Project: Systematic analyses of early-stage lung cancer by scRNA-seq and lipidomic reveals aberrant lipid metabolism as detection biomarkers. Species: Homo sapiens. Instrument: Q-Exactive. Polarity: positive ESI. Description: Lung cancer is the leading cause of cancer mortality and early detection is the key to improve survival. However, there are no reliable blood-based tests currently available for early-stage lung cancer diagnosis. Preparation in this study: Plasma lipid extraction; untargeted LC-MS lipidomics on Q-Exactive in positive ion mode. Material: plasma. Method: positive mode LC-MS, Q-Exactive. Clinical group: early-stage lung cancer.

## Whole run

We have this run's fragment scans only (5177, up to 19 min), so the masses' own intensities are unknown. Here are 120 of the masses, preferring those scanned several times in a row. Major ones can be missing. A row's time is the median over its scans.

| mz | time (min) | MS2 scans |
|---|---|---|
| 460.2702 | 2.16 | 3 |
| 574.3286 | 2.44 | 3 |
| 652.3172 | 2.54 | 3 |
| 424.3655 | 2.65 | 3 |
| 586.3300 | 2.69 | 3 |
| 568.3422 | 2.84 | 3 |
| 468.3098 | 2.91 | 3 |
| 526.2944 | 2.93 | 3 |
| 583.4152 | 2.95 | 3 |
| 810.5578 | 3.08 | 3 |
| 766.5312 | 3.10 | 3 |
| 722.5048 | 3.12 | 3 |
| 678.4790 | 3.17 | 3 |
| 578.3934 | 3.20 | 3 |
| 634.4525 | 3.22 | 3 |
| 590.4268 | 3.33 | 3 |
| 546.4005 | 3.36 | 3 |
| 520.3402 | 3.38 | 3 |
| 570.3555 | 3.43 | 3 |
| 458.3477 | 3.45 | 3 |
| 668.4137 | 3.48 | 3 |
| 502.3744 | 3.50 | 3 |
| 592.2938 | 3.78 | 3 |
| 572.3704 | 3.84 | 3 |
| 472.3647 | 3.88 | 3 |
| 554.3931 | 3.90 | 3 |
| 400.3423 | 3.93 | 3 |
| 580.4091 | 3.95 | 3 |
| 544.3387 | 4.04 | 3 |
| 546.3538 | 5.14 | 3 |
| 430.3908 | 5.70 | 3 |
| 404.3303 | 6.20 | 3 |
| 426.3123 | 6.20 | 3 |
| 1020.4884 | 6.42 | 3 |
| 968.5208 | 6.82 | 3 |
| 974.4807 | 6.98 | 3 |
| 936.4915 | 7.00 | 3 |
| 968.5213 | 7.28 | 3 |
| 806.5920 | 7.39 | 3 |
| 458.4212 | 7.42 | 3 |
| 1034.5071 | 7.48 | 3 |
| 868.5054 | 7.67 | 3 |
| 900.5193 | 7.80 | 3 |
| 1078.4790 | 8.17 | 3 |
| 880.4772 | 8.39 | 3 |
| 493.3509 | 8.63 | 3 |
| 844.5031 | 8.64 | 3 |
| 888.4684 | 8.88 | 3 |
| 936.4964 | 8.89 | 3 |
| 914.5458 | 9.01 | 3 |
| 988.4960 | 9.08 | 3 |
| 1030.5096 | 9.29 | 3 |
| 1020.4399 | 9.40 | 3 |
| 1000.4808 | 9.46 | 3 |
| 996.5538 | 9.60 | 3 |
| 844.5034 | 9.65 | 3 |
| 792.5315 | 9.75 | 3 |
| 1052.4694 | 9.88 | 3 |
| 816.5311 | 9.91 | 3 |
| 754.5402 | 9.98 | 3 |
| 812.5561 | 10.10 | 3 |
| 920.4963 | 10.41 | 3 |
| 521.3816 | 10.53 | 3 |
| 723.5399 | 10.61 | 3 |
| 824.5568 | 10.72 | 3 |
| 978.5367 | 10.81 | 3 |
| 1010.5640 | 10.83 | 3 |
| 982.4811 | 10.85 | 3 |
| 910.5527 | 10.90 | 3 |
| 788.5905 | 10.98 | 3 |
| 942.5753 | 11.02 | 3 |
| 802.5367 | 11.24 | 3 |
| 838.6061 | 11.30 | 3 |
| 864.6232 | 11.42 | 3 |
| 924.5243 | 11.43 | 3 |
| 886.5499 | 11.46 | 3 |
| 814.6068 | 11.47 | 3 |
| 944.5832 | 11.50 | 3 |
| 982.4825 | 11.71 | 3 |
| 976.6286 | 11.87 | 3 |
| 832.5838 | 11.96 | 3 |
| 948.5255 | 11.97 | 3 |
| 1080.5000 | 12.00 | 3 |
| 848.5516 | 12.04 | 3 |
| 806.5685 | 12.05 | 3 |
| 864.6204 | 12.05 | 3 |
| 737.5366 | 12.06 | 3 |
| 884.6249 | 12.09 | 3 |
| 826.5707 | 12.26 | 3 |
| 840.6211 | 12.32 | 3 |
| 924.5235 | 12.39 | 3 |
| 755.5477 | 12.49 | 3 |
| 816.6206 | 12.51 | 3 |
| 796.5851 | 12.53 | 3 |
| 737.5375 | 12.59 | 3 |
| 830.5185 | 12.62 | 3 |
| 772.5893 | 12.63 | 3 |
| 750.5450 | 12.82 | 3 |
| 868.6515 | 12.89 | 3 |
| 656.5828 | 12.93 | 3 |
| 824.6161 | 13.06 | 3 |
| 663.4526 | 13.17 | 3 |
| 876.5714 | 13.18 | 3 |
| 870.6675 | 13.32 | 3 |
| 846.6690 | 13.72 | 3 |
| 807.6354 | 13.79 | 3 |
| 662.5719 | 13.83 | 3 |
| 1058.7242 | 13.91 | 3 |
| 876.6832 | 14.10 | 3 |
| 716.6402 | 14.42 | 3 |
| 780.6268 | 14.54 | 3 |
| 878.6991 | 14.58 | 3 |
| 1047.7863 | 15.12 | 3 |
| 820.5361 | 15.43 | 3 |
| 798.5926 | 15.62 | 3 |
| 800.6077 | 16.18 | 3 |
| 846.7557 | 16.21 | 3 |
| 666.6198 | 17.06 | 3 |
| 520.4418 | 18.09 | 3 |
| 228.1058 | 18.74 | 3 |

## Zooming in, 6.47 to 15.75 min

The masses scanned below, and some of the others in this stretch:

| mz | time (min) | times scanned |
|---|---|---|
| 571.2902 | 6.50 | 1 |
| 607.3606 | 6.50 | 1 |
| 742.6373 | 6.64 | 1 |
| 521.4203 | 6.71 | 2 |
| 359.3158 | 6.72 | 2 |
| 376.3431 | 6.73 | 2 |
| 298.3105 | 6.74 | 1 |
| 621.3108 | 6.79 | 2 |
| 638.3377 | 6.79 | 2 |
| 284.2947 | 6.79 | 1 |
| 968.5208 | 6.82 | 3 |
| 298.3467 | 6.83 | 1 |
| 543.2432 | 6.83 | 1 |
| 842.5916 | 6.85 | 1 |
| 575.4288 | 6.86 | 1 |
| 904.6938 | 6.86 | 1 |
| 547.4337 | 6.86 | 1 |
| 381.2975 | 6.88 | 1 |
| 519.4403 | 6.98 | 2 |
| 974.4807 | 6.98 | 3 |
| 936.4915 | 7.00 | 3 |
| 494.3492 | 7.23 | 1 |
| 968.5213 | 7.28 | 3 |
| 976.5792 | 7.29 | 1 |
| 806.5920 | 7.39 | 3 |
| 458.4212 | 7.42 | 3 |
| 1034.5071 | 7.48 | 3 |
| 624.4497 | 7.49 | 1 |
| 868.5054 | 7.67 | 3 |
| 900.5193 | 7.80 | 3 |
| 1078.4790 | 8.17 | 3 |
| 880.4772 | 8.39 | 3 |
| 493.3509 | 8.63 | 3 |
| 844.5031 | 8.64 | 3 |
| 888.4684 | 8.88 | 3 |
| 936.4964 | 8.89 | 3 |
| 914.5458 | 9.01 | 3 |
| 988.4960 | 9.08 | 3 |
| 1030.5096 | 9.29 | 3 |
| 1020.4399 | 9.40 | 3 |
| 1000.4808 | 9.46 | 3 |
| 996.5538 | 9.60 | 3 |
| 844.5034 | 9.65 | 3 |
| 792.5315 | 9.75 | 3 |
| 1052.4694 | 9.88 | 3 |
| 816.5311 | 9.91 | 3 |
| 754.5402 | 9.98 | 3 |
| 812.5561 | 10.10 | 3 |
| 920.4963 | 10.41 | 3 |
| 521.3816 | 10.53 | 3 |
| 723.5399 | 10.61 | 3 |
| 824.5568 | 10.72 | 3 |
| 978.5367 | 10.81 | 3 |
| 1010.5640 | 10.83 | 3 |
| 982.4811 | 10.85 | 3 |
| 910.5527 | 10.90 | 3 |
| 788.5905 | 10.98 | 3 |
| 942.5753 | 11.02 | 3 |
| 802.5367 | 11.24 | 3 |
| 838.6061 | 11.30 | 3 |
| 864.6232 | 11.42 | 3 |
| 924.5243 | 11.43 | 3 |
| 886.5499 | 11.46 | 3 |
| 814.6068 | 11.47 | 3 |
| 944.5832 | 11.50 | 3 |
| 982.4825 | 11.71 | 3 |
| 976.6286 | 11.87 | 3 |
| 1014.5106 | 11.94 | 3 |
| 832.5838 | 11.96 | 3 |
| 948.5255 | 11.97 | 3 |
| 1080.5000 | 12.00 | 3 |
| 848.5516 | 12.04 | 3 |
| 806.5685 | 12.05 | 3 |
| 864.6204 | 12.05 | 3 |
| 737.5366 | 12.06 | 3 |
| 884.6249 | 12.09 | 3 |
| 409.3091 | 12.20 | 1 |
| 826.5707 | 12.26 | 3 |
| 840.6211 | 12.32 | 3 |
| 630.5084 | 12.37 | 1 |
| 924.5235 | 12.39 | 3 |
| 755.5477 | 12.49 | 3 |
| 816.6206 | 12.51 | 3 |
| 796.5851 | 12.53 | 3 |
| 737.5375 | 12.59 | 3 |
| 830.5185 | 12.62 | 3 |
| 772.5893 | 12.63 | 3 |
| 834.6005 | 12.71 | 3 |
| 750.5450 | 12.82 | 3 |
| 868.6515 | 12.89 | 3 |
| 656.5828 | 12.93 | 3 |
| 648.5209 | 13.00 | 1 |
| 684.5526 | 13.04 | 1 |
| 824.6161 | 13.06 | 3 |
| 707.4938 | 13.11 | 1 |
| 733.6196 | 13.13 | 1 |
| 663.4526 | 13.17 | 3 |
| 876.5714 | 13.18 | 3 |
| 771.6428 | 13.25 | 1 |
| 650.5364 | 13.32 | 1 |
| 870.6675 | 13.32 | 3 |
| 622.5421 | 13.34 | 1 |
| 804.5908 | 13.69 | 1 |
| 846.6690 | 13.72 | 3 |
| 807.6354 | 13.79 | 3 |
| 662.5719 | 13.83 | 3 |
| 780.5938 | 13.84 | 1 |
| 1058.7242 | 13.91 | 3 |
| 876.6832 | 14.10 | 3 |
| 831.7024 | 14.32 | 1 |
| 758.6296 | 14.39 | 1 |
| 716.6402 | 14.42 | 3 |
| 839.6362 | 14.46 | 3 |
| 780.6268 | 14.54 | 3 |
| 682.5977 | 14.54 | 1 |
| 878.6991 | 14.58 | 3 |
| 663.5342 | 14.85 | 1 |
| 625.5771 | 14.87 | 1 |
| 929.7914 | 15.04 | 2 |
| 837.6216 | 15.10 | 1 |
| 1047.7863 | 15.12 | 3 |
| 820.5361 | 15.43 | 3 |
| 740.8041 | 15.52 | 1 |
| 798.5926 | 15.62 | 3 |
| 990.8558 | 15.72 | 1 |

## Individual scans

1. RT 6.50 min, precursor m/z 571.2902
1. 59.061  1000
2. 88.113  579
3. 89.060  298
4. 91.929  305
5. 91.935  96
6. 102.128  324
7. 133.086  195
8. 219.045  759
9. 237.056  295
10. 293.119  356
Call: By mass alone: 102.128 C6H16N+, 89.060 C4H9O2+, 88.113 C5H14N+, 59.061 C2H7N2+. Commonly read as 89.060 (polyethylene glycol unit), though other structures fit.

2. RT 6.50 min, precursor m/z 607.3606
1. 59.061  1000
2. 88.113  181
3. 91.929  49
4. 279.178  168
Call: By mass alone: 88.113 C5H14N+, 59.061 C2H7N2+.

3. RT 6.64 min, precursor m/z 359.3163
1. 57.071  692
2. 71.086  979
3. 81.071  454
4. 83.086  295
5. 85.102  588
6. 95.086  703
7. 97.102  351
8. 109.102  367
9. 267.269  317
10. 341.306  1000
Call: MG 18:0, C21H42O4, [M+H]+ (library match). (monoacylglycerol)

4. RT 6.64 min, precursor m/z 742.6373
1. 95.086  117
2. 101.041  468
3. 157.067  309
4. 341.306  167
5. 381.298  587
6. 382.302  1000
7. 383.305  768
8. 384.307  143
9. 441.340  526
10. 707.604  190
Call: Precursor ion composition C47H84NO5+; no structure assigned.

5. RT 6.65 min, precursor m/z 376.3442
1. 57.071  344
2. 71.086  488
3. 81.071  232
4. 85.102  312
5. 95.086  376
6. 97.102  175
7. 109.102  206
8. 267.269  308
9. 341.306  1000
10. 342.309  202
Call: Comes out with scan 3, and the two masses fit one molecule, C21H42O4, as [M+H]+ there and [M+NH4]+ here. C21H42O4, [M+NH4]+: MG 18:0 or an isomer (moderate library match). Class: monoacylglycerol.

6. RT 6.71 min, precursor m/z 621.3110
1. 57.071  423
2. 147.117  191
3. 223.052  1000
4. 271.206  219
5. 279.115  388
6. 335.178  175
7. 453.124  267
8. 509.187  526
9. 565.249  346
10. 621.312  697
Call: Composition C33H51O7P2+; not identified further. Likely class: Benzene and substituted derivatives.

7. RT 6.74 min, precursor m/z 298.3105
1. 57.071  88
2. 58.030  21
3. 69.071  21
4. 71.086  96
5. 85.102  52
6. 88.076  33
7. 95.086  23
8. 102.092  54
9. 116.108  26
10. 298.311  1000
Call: C19H40NO+; most likely C19H39NO as [M+H]+. No structure assigned. Likely class: Fatty Acyls.
Possible structures for C19H39NO [M+H]+ (probability):
N-methyloctadecanamide, CCCCCCCCCCCCCCCCCC(=O)NC 0.49
nonadecanamide, CCCCCCCCCCCCCCCCCCC(N)=O 0.07
not listed 0.44

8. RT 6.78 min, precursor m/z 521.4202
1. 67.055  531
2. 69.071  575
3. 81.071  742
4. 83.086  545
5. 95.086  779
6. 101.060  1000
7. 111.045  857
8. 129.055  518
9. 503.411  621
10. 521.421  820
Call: Level 4: C32H57O5+.

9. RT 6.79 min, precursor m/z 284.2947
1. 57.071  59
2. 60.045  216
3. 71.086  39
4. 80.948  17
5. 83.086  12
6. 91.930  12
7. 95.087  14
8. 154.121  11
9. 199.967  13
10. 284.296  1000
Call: C18H38NO+; most likely C18H37NO as [M+H]+. No structure assigned.
Possible structures for C18H37NO [M+H]+ (probability):
N-hexadecylacetamide, CCCCCCCCCCCCCCCCNC(C)=O 0.40
not listed 0.60

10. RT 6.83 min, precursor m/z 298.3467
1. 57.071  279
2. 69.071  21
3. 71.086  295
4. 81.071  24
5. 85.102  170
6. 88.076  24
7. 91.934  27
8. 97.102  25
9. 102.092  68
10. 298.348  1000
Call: Composition C20H44N+; not identified further. Likely class: Organonitrogen compounds.

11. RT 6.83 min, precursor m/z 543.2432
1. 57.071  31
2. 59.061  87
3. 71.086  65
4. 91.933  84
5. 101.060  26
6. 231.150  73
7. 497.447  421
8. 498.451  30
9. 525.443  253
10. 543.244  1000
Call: By mass alone: 71.086 C5H11+, 59.061 C2H7N2+, 57.071 C4H9+.

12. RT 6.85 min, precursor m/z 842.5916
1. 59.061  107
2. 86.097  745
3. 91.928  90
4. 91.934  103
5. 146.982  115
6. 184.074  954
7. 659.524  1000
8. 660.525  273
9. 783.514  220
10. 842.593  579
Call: By mass alone: 86.097 C5H12N+, 59.061 C2H7N2+. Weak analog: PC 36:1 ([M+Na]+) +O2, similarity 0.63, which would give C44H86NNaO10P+.

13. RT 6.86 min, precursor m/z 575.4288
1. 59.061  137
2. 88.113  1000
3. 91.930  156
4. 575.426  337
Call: By mass alone: 88.113 C5H14N+, 59.061 C2H7N2+.

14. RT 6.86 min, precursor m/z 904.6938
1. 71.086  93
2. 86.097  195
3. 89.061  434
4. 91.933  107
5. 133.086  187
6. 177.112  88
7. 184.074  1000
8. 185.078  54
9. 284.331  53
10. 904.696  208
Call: By mass alone: 89.061 C4H9O2+, 86.097 C5H12N+, 71.086 C5H11+. Commonly read as 89.061 (polyethylene glycol unit), though other structures fit.

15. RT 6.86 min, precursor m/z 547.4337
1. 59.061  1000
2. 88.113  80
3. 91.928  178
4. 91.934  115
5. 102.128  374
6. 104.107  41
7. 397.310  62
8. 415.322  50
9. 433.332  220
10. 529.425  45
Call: Best ion formula, uncertain: C29H59N2O7+. This ion alone may not settle the call.

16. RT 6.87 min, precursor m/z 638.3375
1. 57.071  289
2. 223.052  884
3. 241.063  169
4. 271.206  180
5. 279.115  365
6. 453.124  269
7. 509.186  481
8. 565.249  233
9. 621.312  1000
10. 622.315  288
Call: Losses from the precursor: NH3 to 621.312. [M+NH4]+ of C33H50O7P2; best candidate, uncertain: CC(C)(C)c1ccc(OP2OCC3(CO2)COP(=O)(Oc2ccc(C(C)(C)C)cc2C(C)(C)C)OC3)c(C(C)(C)C)c1.
Possible structures for C33H50O7P2 [M+NH4]+ (probability):
CC(C)(C)c1ccc(OP2OCC3(CO2)COP(=O)(Oc2ccc(C(C)(C)C)cc2C(C)(C)C)OC3)c(C(C)(C)C)c1 0.55
not listed 0.45

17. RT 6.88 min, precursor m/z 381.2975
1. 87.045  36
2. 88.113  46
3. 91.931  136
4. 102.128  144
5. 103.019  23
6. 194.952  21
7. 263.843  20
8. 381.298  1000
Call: Composition C21H42NaO4+; not identified further. This ion alone may not settle the call.

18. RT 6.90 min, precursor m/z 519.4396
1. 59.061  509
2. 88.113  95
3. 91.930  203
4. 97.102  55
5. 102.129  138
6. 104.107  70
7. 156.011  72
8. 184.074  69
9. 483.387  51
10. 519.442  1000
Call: Composition C31H60NaO4+; not identified further. This ion alone may not settle the call.

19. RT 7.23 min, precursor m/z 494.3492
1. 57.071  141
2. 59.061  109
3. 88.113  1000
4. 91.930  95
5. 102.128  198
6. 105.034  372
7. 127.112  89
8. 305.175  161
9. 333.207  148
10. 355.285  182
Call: Composition C28H48NO6+; not identified further. Likely class: Glycerolipids.

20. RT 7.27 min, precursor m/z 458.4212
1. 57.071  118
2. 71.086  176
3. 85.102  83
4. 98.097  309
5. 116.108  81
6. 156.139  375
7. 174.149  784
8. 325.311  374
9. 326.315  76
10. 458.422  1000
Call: Composition C27H56NO4+; not identified further. Likely class: Fatty Acyls.
Possible structures for C27H55NO4 [M+H]+ (probability):
CCCCCCCCCCCCCCCCCC(=O)OC(C)CN(CC(C)O)CC(C)O (in silico) 0.12
not listed 0.88

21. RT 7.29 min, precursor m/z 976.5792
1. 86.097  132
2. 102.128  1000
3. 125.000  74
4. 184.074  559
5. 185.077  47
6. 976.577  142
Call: By mass alone: 102.128 C6H16N+, 86.097 C5H12N+.

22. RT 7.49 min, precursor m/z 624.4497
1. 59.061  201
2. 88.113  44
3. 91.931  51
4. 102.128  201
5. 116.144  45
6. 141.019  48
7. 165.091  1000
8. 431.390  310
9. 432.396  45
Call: Composition C35H62NO8+; not identified further. Likely class: Prenol lipids.

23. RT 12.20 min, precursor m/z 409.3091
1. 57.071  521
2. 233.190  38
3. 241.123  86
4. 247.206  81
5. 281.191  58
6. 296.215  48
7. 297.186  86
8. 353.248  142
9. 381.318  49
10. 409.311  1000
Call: Losses from the precursor: C4H8 to 353.248. C28H41O2+; most likely C28H40O2 as [M+H]+. No structure assigned.
Possible structures for C28H40O2 [M+H]+ (probability):
CC(C)(C)C1=CC(=C2C=C(C(C)(C)C)C(=O)C(C(C)(C)C)=C2)C=C(C(C)(C)C)C1=O 0.48
CC(C)(C)C1=CC(=C2C=C(C(C)(C)C)C=C(C(C)(C)C)C2=O)C(=O)C(C(C)(C)C)=C1 0.08
CC(C)(C)C1=CC(=O)C=C(C(C)(C)C)C1=C1C(C(C)(C)C)=CC(=O)C=C1C(C)(C)C 0.05
CC(C)(C)C1=CC(=C2C=C(C(C)(C)C)C(=O)C(C(C)(C)C)=C2)C(=O)C(C(C)(C)C)=C1 0.05
CC(C)CC1=CC(=C2C=C(C(C)(C)C)C(=O)C(C(C)(C)C)=C2)C=C(CC(C)C)C1=O 0.04
not listed 0.30

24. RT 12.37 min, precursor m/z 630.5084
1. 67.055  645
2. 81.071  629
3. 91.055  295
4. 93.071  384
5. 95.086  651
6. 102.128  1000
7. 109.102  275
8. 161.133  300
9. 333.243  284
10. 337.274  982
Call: Formula only (level 4): ion C39H68NO5+; adduct uncertain.

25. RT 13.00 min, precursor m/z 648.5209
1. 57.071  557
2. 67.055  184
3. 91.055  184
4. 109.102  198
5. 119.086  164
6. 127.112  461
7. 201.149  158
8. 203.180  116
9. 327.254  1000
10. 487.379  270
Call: [M+NH4]+ of TG 36:4, C39H66O6 (rule-based lipid annotation).

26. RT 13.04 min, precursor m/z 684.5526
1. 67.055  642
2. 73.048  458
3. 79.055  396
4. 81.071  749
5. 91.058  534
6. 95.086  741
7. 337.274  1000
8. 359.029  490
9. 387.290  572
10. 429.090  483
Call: Composition C43H74NO5+; not identified further. Likely class: Glycerolipids.

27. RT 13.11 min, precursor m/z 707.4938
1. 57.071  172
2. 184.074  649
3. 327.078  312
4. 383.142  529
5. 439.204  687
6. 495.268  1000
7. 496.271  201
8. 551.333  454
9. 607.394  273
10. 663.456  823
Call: By mass alone: 57.071 C4H9+.

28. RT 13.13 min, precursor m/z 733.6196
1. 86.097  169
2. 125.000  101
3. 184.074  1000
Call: SM 36:0;O2, C41H85N2O6P, [M+H]+; sphingomyelin by its class-specific fragments. Sum composition; the individual chains are not resolved.

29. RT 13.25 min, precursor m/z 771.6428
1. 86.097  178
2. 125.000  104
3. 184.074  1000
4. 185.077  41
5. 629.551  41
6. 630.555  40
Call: [M+H]+ of SM 39:2;O2, C44H87N2O6P.

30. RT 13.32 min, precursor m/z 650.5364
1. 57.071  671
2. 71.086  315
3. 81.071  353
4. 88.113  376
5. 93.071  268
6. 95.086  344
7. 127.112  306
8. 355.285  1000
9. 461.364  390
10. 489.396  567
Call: Composition C39H72NO6+; not identified further. Likely class: Glycerolipids.

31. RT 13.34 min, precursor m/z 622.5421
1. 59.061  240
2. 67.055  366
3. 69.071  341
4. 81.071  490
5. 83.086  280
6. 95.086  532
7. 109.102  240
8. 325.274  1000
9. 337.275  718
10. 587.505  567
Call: Composition C38H72NO5+; not identified further. Likely class: Glycerolipids.

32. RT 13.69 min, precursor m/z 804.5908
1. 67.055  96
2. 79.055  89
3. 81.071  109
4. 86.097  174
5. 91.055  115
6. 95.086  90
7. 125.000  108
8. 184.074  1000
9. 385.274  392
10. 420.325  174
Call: Composition C47H83NO7P+; not identified further. Likely class: Glycerophospholipids.

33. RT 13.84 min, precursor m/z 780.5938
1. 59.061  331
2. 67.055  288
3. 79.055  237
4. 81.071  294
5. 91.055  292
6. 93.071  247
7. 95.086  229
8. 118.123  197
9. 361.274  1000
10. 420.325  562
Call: Composition C45H83NO7P+; not identified further. Likely class: Glycerophospholipids.

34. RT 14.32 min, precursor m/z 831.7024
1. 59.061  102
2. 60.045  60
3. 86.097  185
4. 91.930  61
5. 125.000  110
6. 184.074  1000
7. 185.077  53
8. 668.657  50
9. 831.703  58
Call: Best ion formula, uncertain: C47H96N2O7P+. This ion alone may not settle the call.

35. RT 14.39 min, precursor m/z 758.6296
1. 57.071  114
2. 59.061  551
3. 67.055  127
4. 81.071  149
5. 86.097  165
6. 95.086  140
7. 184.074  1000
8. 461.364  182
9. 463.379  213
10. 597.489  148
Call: Level 4: C47H84NO6+.

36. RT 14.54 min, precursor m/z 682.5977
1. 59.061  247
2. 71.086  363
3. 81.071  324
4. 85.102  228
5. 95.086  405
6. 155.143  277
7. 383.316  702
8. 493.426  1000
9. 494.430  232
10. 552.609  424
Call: Composition C41H80NO6+; not identified further. Likely class: Glycerolipids.

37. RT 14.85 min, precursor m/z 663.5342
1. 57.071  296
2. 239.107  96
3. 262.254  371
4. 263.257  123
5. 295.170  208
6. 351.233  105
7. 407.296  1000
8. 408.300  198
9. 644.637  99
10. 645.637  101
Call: Best ion formula, uncertain: C39H76KO5+.

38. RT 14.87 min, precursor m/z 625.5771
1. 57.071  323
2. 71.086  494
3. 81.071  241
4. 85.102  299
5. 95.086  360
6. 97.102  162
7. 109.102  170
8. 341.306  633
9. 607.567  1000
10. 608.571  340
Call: Level 3: C39H76O5 | [M+H]+ | DG 18:0_18:0 or isomer. Compound class: diacylglycerol.

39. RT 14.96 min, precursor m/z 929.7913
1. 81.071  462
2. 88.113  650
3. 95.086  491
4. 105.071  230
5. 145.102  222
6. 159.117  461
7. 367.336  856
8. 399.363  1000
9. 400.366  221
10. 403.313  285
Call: Composition C57H105N2O7+; not identified further. This ion alone may not settle the call.

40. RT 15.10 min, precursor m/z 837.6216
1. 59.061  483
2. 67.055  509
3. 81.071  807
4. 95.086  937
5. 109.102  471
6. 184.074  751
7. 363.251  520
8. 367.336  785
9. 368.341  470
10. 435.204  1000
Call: By mass alone: 109.102 C8H13+, 95.086 C7H11+, 81.071 C6H9+, 67.055 C5H7+, 59.061 C2H7N2+.

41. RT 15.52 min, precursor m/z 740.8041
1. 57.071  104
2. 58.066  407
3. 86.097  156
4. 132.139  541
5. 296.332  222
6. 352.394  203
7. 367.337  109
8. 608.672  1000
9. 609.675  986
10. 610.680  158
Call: By mass alone: 132.139 C7H18NO+, 86.097 C5H12N+, 58.066 C3H8N+, 57.071 C4H9+. Commonly read as 86.097 (leucine or isoleucine immonium), though other structures fit.

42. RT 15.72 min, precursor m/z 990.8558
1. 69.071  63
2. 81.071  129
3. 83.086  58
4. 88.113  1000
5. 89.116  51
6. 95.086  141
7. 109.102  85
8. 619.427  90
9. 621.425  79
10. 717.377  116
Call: Best ion formula, uncertain: C64H112NO6+. The call may need more than this one scan.

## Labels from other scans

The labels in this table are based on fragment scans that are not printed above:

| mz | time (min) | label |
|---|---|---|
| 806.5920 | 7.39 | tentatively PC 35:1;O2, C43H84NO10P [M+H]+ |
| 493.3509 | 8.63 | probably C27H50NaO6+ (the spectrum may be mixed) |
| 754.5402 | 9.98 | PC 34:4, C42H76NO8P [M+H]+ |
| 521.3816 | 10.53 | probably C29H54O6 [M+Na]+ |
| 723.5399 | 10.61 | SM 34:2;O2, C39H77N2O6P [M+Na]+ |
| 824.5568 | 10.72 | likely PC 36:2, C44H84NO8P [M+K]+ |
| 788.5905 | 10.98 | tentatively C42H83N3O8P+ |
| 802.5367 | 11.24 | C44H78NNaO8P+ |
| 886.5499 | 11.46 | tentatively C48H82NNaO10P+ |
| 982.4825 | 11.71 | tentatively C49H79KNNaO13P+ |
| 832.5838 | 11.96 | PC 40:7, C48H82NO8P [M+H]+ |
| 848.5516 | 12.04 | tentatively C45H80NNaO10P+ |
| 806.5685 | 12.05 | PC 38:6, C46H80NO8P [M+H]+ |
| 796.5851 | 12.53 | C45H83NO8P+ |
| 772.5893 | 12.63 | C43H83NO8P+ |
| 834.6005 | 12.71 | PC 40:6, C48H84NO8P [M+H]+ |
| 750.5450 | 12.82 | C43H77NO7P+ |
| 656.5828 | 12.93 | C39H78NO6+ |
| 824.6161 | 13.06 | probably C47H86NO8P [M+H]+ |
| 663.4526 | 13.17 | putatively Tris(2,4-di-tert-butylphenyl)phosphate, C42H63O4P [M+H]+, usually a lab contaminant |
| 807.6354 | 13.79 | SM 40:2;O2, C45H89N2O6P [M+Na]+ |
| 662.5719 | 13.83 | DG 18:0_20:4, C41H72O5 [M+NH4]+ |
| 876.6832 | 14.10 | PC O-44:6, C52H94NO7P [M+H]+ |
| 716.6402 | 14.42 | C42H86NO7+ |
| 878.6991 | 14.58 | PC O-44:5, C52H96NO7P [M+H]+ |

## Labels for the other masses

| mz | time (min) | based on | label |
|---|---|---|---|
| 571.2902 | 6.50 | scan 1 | unlabelled |
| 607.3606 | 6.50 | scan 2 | unlabelled |
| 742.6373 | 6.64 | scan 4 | C47H84NO5+ |
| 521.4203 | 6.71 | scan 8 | C32H57O5+ |
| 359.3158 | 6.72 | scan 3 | putatively MG 18:0, C21H42O4 [M+H]+ |
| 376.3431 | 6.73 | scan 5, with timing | probably [M+NH4]+ of the molecule that gives 359.3158 (putatively MG 18:0) |
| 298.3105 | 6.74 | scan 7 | probably C19H39NO [M+H]+ |
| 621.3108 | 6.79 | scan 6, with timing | probably [M+H]+ of the molecule that gives 638.3377 (C33H50O7P2), usually a lab contaminant |
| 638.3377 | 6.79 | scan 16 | tentatively CC(C)(C)c1ccc(OP2OCC3(CO2)COP(=O)(Oc2ccc(C(C)(C)C)cc2C(C)(C)C)OC3)c(C(C)(C)C)c1, C33H50O7P2 [M+NH4]+, usually a lab contaminant |
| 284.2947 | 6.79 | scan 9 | probably C18H37NO [M+H]+ |
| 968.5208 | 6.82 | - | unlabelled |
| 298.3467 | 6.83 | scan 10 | C20H44N+ |
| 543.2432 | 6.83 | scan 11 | unlabelled |
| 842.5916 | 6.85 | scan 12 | unlabelled |
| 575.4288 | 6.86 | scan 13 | unlabelled |
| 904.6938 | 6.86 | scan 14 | unlabelled |
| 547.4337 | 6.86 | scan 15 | tentatively C29H59N2O7+ |
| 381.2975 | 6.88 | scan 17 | probably C21H42NaO4+ |
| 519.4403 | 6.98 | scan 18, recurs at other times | probably C31H60NaO4+ (perhaps background, or a peak's tail) |
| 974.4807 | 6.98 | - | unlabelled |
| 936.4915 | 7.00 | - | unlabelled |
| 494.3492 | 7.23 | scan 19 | C28H48NO6+ |
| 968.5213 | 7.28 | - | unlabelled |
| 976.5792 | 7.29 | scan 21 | unlabelled |
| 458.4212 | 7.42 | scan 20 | C27H56NO4+ |
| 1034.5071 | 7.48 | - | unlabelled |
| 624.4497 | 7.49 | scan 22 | C35H62NO8+ |
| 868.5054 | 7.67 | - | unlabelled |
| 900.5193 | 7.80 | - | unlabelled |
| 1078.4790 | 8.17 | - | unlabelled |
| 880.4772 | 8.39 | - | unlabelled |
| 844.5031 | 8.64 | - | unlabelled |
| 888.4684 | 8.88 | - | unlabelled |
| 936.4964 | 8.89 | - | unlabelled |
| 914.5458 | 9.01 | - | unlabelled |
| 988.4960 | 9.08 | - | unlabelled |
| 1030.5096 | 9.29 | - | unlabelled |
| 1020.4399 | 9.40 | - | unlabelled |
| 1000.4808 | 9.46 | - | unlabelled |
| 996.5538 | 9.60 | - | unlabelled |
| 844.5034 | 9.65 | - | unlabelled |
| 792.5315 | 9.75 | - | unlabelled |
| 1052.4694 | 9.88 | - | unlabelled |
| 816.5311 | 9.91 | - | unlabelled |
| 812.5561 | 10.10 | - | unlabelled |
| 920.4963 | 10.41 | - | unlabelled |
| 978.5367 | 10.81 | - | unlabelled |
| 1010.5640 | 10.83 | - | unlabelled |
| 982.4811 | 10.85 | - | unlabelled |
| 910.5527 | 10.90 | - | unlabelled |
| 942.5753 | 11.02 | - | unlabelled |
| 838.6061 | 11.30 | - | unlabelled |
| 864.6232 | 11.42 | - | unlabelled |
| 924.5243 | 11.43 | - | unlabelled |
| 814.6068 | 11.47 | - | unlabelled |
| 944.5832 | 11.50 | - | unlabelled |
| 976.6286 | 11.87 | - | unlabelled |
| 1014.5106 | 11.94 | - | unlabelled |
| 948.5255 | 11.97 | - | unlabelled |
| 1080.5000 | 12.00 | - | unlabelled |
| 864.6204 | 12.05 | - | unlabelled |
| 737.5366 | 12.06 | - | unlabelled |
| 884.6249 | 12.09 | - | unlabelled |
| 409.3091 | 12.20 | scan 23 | probably C28H40O2 [M+H]+ |
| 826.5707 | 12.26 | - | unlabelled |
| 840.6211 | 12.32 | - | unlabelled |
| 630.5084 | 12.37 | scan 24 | C39H68NO5+ |
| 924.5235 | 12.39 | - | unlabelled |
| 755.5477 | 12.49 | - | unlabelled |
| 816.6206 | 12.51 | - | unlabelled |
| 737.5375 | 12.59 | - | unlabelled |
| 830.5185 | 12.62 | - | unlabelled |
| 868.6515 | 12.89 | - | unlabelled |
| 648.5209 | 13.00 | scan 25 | TG 36:4, C39H66O6 [M+NH4]+ |
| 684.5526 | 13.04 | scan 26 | C43H74NO5+ |
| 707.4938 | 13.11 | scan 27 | unlabelled |
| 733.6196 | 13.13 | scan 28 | SM 36:0;O2, C41H85N2O6P [M+H]+ |
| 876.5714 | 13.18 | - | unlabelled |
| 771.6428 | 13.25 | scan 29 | SM 39:2;O2, C44H87N2O6P [M+H]+ |
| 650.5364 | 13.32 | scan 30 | C39H72NO6+ |
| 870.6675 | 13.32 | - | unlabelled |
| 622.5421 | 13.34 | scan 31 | C38H72NO5+ |
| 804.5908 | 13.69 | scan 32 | C47H83NO7P+ |
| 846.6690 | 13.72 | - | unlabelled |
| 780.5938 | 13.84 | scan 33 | C45H83NO7P+ |
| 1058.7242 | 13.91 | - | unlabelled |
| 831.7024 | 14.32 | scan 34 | tentatively C47H96N2O7P+ |
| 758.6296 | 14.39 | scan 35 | C47H84NO6+ |
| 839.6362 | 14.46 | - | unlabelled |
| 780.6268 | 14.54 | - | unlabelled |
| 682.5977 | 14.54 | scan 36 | C41H80NO6+ |
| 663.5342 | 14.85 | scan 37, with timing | probably [M+K]+ of the molecule that gives 625.5771 (tentatively DG 18:0_18:0 or an isomer) |
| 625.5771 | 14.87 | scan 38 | tentatively DG 18:0_18:0 or an isomer, C39H76O5 [M+H]+ |
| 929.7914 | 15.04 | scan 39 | probably C57H105N2O7+ |
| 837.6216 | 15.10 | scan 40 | unlabelled |
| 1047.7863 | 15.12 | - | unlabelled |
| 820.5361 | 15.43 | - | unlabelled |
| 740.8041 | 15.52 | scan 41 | unlabelled |
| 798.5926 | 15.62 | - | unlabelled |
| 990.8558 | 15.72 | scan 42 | tentatively C64H112NO6+ |

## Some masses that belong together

- At 6.72 min, 2 masses probably come from one molecule, putatively MG 18:0 (C21H42O4): 359.3158 [M+H]+ and 376.3431 [M+NH4]+.
- At 6.79 min, 2 masses probably come from one molecule, tentatively CC(C)(C)c1ccc(OP2OCC3(CO2)COP(=O)(Oc2ccc(C(C)(C)C)cc2C(C)(C)C)OC3)c(C(C)(C)C)c1 (C33H50O7P2), usually a lab contaminant: 638.3377 [M+NH4]+ and 621.3108 [M+H]+.
- At 14.87 min, 2 masses probably come from one molecule, tentatively DG 18:0_18:0 or an isomer (C39H76O5): 625.5771 [M+H]+ and 663.5342 [M+K]+.